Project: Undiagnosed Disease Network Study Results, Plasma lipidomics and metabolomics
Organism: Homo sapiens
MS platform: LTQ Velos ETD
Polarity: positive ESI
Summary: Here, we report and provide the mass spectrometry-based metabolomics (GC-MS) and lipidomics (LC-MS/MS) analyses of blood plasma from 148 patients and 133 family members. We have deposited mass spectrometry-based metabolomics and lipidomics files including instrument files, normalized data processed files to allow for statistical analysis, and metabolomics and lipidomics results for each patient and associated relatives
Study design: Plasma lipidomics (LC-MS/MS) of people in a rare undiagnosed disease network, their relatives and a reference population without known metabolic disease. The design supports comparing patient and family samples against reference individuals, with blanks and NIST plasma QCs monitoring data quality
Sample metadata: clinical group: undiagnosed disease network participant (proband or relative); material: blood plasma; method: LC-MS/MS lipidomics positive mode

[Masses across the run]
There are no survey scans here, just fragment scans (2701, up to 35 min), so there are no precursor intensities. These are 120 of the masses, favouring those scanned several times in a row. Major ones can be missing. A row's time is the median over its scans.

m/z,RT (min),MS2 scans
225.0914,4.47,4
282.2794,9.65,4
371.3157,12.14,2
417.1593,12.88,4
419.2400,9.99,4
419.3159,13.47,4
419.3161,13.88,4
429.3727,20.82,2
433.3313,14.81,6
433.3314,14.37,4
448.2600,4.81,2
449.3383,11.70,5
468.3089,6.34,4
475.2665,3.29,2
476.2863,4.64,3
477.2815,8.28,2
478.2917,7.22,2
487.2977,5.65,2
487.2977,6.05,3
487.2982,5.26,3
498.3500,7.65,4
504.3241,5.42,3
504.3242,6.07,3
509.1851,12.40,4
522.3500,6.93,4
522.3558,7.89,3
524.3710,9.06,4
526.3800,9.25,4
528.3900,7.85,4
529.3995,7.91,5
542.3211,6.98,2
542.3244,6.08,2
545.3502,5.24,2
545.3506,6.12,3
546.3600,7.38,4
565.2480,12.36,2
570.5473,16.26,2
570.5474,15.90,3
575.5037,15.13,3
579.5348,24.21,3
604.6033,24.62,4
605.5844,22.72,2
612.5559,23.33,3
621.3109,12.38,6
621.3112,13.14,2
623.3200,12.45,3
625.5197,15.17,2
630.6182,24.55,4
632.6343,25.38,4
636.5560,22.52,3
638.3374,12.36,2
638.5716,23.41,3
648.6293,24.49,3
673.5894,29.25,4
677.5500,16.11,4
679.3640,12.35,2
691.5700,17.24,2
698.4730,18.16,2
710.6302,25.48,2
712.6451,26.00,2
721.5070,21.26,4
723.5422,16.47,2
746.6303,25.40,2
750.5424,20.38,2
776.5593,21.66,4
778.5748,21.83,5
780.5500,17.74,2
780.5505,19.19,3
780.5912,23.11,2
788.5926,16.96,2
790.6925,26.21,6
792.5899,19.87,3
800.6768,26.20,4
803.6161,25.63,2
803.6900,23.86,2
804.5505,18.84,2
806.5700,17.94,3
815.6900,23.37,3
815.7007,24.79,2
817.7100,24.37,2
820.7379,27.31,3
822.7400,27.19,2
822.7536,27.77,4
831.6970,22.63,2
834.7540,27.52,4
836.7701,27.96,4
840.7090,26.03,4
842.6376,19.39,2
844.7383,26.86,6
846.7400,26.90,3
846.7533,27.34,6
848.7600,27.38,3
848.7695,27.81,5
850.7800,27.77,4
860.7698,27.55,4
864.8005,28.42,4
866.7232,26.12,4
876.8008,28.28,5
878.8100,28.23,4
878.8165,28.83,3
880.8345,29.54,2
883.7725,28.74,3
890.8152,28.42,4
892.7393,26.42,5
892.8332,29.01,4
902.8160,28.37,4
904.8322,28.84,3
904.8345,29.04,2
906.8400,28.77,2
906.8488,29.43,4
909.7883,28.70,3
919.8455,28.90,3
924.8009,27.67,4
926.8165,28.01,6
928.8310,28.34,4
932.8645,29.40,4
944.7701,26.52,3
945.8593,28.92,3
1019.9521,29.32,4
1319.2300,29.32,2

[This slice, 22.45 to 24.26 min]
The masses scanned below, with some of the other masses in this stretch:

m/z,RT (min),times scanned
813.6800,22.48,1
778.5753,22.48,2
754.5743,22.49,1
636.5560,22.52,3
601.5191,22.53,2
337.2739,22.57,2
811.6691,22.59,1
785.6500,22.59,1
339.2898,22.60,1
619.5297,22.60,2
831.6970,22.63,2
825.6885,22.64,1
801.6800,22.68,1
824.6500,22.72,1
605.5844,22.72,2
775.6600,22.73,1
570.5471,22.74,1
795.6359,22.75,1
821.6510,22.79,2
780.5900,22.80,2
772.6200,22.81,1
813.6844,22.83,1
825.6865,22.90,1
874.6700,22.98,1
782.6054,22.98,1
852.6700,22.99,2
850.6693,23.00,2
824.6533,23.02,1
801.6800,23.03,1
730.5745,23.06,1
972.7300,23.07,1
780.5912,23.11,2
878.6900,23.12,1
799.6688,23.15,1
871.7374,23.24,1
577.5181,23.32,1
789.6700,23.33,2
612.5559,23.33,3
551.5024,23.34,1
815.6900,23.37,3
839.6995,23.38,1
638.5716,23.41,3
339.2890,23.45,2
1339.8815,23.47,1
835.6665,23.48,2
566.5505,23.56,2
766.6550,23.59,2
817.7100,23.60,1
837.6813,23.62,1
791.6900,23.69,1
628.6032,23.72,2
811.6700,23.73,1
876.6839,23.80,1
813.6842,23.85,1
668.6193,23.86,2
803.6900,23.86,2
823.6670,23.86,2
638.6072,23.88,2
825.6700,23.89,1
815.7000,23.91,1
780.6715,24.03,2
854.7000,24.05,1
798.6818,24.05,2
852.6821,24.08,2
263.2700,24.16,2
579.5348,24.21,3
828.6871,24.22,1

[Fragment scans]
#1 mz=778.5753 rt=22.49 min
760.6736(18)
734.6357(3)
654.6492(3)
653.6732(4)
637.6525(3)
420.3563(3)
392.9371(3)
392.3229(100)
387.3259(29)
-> Ion formula probably C45H81NO7P+. A better scan would help confirm this.

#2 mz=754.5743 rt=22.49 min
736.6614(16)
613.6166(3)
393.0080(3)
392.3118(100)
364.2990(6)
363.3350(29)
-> Ion formula probably C43H81NO7P+. A better scan would help confirm this.

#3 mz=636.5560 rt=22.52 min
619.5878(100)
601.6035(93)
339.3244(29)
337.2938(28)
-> Reads as inorganic or metal-containing ion.

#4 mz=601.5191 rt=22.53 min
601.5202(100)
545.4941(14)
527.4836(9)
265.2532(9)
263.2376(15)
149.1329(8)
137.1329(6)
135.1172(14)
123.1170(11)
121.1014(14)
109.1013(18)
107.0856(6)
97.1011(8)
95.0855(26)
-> Ion formula probably C39H69O4+.

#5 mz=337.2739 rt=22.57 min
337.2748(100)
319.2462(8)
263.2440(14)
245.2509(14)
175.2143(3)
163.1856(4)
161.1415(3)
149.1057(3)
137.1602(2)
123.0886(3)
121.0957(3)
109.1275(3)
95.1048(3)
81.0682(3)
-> Ion formula probably C21H37O3+. A better scan would help confirm this.

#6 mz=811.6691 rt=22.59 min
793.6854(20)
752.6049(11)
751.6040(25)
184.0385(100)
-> Ion C47H92N2O6P+, likely [M+H]+ of C47H91N2O6P; structure open. Likely class: Sphingolipids. A better scan would help confirm this.

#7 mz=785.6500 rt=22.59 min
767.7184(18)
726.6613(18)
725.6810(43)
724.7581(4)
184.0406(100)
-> Probably SM 40:2;O2, C45H89N2O6P, as [M+H]+. A better scan would help confirm this.

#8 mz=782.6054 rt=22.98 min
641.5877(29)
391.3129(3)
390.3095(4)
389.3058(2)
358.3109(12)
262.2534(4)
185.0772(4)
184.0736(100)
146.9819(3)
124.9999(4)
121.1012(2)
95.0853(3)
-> The ion is C45H85NO7P+. Likely class: Glycerophospholipids.

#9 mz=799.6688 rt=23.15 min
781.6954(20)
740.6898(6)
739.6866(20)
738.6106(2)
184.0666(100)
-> Ion formula probably C46H92N2O6P+. A better scan would help confirm this.

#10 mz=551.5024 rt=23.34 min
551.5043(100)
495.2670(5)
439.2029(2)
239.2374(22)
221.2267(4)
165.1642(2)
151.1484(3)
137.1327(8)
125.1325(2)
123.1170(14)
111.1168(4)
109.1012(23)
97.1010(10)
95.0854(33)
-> The ion is C35H67O4+. Likely class: Glycerolipids.

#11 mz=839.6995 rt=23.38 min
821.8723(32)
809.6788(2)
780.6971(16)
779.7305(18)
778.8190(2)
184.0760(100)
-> Ion C49H96N2O6P+, likely [M+H]+ of C49H95N2O6P; structure open. Likely class: Sphingolipids. A better scan would help confirm this.

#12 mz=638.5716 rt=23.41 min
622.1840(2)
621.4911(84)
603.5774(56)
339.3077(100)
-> The ion is C39H76NO5+. A better scan would help confirm this. Much of the strong signal is not assigned to this ion.

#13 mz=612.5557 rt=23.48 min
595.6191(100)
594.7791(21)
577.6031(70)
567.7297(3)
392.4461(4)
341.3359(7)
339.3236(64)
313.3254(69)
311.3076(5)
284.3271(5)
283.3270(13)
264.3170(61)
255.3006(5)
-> Ion formula probably C37H74NO5+.

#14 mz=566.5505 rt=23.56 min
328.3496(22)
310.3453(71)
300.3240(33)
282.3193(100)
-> Ion formula probably C36H72NO3+. A better scan would help confirm this. Much of the strong signal is not assigned to this ion.

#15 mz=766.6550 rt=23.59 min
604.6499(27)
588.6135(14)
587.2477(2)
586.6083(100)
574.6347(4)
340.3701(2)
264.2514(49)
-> The ion is C46H88NO7+. A better scan would help confirm this.

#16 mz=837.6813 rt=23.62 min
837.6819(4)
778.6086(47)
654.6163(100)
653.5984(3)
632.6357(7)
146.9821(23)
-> Losses from the precursor: C3H9N to 778.6086. Probably SM 42:1;O2, C47H95N2O6P, as [M+Na]+.

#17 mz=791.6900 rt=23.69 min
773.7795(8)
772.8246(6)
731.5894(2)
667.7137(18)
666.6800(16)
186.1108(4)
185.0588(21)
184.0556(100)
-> Ion formula probably C45H94N2O6P+. The selected precursor is its M+2 isotope peak.

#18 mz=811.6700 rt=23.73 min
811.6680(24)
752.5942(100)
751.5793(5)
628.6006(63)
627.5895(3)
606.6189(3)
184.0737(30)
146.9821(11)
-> Probably SM 40:0;O2, C45H93N2O6P, as [M+Na]+.

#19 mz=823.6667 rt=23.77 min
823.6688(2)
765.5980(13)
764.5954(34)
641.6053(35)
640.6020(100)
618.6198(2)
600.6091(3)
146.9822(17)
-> Losses from the precursor: C3H9N to 764.5954. Ion C46H93N2NaO6P+, likely [M+Na]+ of C46H93N2O6P; structure open. Likely class: Sphingolipids.

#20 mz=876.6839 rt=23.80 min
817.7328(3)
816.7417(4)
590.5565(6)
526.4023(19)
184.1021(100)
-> Probably PC O-44:6, C52H94NO7P, as [M+H]+. A better scan would help confirm this.

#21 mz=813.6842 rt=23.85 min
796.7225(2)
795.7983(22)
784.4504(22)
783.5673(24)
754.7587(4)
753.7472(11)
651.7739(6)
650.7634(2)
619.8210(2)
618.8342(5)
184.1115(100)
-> Ion formula probably C47H94N2O6P+.

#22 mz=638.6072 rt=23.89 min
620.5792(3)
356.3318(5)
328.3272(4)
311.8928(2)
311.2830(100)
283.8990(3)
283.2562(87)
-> Ion formula probably C40H80NO4+.

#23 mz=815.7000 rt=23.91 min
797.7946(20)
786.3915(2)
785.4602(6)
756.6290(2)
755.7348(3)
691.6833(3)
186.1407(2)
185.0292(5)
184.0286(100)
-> Probably SM 42:1;O2, C47H95N2O6P, as [M+H]+.

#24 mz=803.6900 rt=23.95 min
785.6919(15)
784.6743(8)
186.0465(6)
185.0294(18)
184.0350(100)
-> Ion formula probably C46H94N2O6P+. The selected precursor is its M+2 isotope peak.

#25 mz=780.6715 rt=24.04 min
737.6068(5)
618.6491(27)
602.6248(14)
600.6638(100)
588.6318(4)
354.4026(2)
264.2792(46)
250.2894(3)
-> The ion is C47H90NO7+. A better scan would help confirm this.

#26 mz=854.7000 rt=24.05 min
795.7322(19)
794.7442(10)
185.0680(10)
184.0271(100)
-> Ion formula probably C50H97NO7P+. A better scan would help confirm this.

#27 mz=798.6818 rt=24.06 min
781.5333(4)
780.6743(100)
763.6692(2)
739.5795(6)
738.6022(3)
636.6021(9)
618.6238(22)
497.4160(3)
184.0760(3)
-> Losses from the precursor: H2O to 780.6743. Probably HexCer 41:1;O2, C47H91NO8, as [M+H]+.

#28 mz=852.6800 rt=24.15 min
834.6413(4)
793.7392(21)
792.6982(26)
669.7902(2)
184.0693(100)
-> Ion formula probably C50H95NO7P+.

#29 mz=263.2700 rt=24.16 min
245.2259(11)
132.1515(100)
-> Ion formula probably C14H35N2O2+. A better scan would help confirm this. Much of the strong signal is not assigned to this ion.

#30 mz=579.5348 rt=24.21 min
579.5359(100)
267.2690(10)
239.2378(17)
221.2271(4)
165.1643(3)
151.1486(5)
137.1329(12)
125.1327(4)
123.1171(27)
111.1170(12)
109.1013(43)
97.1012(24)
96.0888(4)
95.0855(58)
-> Ion formula probably C37H71O4+.

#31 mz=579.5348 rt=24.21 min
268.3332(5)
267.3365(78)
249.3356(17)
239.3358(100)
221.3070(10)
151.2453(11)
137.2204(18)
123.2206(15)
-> The ion is C37H71O4+. A better scan would help confirm this.

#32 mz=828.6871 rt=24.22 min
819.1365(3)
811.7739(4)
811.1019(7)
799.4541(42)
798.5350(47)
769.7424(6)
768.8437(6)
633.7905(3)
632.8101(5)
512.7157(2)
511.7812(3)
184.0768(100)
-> Ion formula probably C48H95NO7P+. A better scan would help confirm this.

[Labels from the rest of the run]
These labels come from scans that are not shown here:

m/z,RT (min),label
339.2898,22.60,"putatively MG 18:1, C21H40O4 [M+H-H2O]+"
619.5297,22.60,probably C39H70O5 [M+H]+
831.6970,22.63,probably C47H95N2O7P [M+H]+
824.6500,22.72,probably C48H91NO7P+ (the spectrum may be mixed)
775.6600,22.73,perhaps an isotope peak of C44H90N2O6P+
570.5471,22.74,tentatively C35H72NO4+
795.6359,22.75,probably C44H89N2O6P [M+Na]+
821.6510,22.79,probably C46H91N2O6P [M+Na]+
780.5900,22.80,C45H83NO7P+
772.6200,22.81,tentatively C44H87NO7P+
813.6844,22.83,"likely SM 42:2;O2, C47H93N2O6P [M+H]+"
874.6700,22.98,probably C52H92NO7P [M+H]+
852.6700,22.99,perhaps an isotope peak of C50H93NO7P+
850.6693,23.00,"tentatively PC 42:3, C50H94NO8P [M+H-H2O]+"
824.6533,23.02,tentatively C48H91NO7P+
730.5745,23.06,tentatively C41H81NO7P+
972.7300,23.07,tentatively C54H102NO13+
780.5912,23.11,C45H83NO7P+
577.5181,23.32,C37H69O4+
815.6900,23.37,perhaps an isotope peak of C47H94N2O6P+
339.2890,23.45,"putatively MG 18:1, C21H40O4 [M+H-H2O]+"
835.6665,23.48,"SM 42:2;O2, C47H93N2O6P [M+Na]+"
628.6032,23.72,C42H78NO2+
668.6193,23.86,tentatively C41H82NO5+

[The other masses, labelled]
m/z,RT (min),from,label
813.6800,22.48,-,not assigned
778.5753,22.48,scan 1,tentatively C45H81NO7P+
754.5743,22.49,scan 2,tentatively C43H81NO7P+
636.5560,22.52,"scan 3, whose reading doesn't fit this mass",not assigned
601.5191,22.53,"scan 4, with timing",probably [M+H-H2O]+ of the molecule that gives 619.5297 (C39H70O5)
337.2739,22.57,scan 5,tentatively C21H37O3+
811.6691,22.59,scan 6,probably C47H91N2O6P [M+H]+
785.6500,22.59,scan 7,"likely SM 40:2;O2, C45H89N2O6P [M+H]+"
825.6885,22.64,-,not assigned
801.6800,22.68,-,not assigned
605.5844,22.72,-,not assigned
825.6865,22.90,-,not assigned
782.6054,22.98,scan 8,C45H85NO7P+
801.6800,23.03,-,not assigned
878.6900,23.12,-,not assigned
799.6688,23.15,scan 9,tentatively C46H92N2O6P+
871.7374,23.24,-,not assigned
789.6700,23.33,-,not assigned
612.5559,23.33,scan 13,tentatively C37H74NO5+
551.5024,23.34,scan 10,C35H67O4+
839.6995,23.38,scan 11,probably C49H95N2O6P [M+H]+
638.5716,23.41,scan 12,probably C39H76NO5+ (the spectrum may be mixed)
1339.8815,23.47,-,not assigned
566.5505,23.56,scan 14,tentatively C36H72NO3+ (the spectrum may be mixed)
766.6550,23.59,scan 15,probably C46H88NO7+
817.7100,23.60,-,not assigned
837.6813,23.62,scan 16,"likely SM 42:1;O2, C47H95N2O6P [M+Na]+"
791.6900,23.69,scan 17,perhaps an isotope peak of C45H94N2O6P+
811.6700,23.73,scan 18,"likely SM 40:0;O2, C45H93N2O6P [M+Na]+"
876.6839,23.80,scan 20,"likely PC O-44:6, C52H94NO7P [M+H]+"
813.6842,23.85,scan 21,tentatively C47H94N2O6P+
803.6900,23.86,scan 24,perhaps an isotope peak of C46H94N2O6P+
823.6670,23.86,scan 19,probably C46H93N2O6P [M+Na]+
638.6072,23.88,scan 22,tentatively C40H80NO4+
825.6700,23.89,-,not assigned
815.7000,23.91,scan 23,"likely SM 42:1;O2, C47H95N2O6P [M+H]+"
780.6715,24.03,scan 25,probably C47H90NO7+
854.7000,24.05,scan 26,tentatively C50H97NO7P+
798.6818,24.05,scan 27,"likely HexCer 41:1;O2, C47H91NO8 [M+H]+"
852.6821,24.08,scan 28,tentatively C50H95NO7P+
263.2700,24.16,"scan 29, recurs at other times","tentatively C14H35N2O2+ (the spectrum may be mixed) (perhaps background, or a peak's tail)"
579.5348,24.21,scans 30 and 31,tentatively C37H71O4+
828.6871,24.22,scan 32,tentatively C48H95NO7P+

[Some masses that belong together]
- At 22.60 min, 2 masses probably come from one molecule, C39H70O5: 619.5297 [M+H]+ and 601.5191 [M+H-H2O]+.